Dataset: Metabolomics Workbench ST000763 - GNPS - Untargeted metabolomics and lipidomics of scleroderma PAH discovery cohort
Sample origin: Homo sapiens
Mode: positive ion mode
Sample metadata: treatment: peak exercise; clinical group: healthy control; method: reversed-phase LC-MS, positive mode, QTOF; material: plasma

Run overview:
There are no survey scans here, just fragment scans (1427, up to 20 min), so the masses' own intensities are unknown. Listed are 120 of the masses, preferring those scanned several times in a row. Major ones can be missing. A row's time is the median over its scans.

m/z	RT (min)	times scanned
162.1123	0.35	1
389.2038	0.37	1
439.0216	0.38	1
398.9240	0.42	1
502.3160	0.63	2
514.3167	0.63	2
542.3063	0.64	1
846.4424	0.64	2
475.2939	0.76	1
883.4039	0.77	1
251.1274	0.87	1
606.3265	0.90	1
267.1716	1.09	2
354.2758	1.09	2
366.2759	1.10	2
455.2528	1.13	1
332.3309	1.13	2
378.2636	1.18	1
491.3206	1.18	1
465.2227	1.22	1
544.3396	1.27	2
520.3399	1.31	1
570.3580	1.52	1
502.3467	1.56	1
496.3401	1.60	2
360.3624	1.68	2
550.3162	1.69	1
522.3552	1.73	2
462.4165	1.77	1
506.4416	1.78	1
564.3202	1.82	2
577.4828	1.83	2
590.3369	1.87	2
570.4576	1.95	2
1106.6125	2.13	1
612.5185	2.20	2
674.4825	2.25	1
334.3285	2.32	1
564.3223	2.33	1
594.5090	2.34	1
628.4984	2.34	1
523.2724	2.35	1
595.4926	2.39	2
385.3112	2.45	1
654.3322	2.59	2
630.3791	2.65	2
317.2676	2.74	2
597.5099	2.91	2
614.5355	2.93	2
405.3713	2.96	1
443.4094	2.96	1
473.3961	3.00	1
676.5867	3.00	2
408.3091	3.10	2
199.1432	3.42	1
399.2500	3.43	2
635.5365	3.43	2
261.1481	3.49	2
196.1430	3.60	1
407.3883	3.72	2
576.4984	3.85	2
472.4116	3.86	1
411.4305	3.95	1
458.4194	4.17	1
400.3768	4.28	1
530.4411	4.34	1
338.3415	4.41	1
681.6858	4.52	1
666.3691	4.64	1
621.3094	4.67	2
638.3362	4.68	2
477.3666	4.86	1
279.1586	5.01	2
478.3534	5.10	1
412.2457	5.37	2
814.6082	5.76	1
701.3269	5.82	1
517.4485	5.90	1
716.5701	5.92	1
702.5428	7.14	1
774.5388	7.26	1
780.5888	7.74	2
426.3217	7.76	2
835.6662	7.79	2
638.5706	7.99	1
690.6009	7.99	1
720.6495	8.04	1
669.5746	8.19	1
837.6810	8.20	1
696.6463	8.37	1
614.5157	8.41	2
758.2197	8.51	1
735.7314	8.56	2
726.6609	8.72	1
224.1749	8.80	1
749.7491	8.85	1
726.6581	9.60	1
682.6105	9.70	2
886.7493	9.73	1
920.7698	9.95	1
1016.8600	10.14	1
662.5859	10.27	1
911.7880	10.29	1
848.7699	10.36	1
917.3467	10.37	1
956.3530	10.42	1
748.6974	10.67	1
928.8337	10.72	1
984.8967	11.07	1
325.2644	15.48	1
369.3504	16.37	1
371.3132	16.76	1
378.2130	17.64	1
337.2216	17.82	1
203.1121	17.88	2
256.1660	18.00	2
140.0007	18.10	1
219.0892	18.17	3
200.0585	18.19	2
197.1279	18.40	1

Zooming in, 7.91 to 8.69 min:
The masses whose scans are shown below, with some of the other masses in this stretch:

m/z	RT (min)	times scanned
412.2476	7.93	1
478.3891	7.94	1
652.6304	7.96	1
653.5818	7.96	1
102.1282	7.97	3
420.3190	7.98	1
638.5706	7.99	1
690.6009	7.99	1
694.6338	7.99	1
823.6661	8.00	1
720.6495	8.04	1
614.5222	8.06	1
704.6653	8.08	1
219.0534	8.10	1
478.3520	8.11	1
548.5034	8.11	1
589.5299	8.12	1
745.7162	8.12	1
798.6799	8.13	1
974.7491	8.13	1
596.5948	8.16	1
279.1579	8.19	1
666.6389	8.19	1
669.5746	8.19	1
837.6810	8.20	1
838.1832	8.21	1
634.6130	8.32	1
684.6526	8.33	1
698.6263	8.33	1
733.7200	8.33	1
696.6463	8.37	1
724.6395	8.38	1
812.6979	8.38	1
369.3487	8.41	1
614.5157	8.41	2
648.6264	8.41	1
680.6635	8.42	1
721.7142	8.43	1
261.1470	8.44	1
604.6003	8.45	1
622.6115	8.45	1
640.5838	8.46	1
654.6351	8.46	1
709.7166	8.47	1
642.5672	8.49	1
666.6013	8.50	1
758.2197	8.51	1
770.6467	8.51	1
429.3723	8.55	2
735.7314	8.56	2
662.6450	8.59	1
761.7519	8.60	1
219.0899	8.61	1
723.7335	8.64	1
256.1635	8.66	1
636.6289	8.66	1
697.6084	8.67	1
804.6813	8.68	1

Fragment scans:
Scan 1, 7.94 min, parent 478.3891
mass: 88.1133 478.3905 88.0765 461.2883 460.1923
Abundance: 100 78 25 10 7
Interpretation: Ion formula C29H52NO4+; adduct and structure open. A better scan would help confirm this.

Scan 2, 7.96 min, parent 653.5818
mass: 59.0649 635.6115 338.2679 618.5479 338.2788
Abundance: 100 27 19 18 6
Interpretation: Best ion formula, uncertain: C39H77N2O5+. Another ion of the same compound would help confirm this.

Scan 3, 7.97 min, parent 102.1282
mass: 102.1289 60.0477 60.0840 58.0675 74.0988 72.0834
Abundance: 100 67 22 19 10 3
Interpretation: Best ion formula, uncertain: C6H16N+. Much of the strong signal is not assigned to this ion.

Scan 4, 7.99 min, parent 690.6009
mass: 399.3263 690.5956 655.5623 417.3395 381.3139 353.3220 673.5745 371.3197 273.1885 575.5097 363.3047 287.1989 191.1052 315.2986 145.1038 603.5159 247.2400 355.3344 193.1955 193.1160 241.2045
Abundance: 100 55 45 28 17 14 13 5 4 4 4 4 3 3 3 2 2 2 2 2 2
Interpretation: Precursor loses NH3 to 673.5745, H2O + NH3 to 655.5623.

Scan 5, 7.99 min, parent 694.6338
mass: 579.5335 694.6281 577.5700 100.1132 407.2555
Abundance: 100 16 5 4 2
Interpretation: Fragment formulas: 579.5335 C37H71O4+, 577.5700 C42H73+, 100.1132 C6H14N+. Best ion formula, uncertain: C43H84NO5+.

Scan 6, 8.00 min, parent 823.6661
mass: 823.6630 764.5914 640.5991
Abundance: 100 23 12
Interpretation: Lipid SM 41:1;O2 (C46H93N2O6P, [M+Na]+); chains and positions are not fixed.

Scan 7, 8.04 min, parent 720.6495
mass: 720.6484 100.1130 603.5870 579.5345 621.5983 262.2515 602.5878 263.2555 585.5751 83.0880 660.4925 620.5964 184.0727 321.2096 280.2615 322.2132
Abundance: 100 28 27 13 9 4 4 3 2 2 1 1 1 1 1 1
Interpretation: Assigned ions: 603.5870 C44H75+, 100.1130 C6H14N+. Ion C45H86NO5+, likely [M+H]+ of C45H85NO5; structure open.
Structure candidates for C45H85NO5 [M+H]+, most likely first:
  0.25 CCCCCCCCC=CCCCCCCCC(=O)OCC(COCCN(CC)CC)OC(=O)CCCCCCCC=CCCCCCCCC
  0.75 other

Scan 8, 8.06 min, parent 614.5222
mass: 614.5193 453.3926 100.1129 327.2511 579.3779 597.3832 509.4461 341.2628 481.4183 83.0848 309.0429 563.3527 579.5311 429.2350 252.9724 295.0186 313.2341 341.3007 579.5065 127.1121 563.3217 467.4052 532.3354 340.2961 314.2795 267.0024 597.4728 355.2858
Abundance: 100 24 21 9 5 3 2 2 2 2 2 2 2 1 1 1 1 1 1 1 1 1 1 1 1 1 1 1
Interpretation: Low-mass fragments fit 100.1129 C6H14N+, 83.0848 C6H11+.

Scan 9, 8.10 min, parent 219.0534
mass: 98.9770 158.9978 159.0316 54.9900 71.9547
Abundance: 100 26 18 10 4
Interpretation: Likely metal adduct ion.

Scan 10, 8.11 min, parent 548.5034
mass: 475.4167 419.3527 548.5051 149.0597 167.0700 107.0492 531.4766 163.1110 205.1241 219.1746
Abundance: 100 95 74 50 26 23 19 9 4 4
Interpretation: Fragments: 475.4167 C31H55O3+, 419.3527 C27H47O3+, 149.0597 C9H9O2+. [M+NH4]+ of C35H62O3; probably Irganox 1076, CCCCCCCCCCCCCCCCCCOC(=O)CCc1cc(C(C)(C)C)c(O)c(C(C)(C)C)c1 or a near isomer.
Structure candidates for C35H62O3 [M+NH4]+, most likely first:
  0.39 Irganox 1076, CCCCCCCCCCCCCCCCCCOC(=O)CCc1cc(C(C)(C)C)c(O)c(C(C)(C)C)c1
  0.03 octadecyl 3-(2,3-ditert-butyl-4-hydroxyphenyl)propanoate, CCCCCCCCCCCCCCCCCCOC(=O)CCc1ccc(O)c(C(C)(C)C)c1C(C)(C)C
  0.58 other

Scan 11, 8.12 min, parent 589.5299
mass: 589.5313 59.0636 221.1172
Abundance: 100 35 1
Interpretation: Ion formula C37H69N2O3+; adduct and structure open. Another ion of the same compound would help confirm this.

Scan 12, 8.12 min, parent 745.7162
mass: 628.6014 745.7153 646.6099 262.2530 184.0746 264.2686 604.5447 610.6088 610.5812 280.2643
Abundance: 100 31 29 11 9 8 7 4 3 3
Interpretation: Tentative formulas, best first: C48H93N2O3+ 0.64. Top candidate: [M+H]+ of C48H92N2O3. Assuming C48H93N2O3+: assigned ions: 646.6099 C42H80NO3+, 628.6014 C42H78NO2+.

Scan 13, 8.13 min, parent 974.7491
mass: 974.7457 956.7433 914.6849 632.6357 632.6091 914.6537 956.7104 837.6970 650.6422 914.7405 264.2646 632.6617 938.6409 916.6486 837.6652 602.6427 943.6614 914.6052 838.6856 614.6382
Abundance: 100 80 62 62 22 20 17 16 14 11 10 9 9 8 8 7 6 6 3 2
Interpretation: Ion C54H104NO13+, likely [M+H]+ of C54H103NO13; structure open. A better scan would help confirm this.

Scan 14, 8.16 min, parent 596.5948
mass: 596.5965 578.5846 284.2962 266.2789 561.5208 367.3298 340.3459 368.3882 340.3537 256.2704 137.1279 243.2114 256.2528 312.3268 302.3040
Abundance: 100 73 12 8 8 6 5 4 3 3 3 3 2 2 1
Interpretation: Best ion formula, uncertain: C38H78NO3+. Another ion of the same compound would help confirm this.

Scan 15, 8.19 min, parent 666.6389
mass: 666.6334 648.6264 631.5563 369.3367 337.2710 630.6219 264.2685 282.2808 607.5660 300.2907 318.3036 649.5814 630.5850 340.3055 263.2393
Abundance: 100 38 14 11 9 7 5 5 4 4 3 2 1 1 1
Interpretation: Precursor loses H2O to 648.6264, C3H9N to 607.5660.

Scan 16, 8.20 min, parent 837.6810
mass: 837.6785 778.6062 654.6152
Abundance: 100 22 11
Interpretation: Probably SM 42:1;O2, C47H95N2O6P, as [M+Na]+.

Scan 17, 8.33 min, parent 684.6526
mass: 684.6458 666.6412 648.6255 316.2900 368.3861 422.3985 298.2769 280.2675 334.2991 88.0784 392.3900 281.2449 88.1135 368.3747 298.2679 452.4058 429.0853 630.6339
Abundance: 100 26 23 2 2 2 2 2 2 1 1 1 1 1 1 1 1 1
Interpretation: Best ion formula, uncertain: C42H86NO5+. A better scan would help confirm this.

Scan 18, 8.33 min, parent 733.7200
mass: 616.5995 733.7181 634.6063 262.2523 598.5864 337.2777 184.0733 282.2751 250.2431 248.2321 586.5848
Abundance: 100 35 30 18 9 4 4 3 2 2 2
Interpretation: Tentative formulas, best first: C47H93N2O3+ 0.18.

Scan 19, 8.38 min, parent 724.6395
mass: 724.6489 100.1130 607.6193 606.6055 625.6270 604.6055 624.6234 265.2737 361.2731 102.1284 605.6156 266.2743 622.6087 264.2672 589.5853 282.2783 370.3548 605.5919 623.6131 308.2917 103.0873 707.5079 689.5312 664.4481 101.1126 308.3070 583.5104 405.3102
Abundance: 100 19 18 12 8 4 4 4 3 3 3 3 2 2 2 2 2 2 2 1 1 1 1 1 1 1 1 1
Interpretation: Low-mass fragments fit 103.0873 C4H11N2O+, 102.1284 C6H16N+, 100.1130 C6H14N+.

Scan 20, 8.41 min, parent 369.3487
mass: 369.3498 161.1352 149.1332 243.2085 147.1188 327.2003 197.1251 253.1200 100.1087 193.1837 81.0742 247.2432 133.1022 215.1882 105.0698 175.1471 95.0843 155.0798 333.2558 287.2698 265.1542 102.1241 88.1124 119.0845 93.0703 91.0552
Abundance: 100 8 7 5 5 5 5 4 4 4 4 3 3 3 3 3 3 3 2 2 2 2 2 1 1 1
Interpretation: Best ion formula, uncertain: C27H45+. A better scan would help confirm this.

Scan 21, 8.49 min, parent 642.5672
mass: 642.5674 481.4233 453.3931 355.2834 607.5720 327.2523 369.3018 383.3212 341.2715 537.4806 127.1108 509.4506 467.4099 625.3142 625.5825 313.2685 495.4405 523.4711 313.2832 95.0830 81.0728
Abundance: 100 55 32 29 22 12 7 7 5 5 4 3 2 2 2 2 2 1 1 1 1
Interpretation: Fragments: 481.4233 C30H57O4+, 453.3931 C28H53O4+, 355.2834 C21H39O4+. triacylglycerol; TG 35:0; C38H72O6; [M+NH4]+. Sum composition; the individual chains are not resolved.

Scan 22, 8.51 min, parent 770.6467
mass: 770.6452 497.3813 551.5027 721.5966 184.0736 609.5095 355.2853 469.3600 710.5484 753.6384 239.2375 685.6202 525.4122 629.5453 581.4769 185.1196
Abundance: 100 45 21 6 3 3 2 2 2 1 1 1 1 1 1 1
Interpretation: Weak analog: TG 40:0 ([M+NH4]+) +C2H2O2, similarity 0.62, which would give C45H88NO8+.

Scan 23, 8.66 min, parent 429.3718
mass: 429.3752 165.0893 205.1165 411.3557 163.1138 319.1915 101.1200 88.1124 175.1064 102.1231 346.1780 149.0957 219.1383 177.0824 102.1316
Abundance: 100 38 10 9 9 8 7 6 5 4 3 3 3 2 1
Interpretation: Fragment formulas: 219.1383 C14H19O2+, 149.0957 C10H13O+. Best ion formula, uncertain: C29H49O2+.

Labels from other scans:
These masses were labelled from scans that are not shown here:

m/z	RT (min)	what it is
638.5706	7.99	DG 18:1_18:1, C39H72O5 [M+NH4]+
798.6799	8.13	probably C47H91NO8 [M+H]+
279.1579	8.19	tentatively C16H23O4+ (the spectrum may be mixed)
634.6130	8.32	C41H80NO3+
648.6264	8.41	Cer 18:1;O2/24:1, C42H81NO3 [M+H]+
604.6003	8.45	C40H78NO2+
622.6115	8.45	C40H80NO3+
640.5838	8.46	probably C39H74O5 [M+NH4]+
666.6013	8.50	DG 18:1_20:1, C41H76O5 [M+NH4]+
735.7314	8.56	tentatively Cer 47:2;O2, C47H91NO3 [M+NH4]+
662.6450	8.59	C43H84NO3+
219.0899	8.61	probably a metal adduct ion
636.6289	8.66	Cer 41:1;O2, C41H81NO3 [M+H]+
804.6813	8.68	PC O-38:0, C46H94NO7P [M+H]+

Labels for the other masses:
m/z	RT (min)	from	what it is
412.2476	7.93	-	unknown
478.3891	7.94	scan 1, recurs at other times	probably C29H52NO4+ (perhaps background, or a peak's tail)
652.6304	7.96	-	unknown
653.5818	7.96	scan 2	tentatively C39H77N2O5+
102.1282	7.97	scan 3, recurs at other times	tentatively C6H16N+ (the spectrum may be mixed) (perhaps background, or a peak's tail)
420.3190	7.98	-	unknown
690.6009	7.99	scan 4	unknown
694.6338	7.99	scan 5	tentatively C43H84NO5+
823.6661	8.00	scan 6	SM 41:1;O2, C46H93N2O6P [M+Na]+
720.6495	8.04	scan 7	probably C45H85NO5 [M+H]+
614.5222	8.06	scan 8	unknown
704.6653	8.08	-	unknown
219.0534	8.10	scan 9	probably a metal adduct ion
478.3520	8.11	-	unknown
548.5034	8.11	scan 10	likely Irganox 1076 or an isomer, C35H62O3 [M+NH4]+, usually a lab contaminant
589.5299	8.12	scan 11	probably C37H69N2O3+
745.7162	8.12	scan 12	unknown
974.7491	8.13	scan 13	probably C54H103NO13 [M+H]+
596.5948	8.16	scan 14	tentatively C38H78NO3+
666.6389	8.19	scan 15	unknown
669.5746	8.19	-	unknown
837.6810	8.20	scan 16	likely SM 42:1;O2, C47H95N2O6P [M+Na]+
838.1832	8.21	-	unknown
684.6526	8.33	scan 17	tentatively C42H86NO5+
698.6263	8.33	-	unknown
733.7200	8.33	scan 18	unknown
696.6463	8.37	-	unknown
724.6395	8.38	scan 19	unknown
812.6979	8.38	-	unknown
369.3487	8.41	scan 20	tentatively C27H45+
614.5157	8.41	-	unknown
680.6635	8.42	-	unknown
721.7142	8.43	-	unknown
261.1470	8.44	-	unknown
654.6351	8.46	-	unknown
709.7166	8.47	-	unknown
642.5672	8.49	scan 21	TG 35:0, C38H72O6 [M+NH4]+
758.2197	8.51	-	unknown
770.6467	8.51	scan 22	unknown
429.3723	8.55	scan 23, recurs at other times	tentatively C29H49O2+ (perhaps background, or a peak's tail)
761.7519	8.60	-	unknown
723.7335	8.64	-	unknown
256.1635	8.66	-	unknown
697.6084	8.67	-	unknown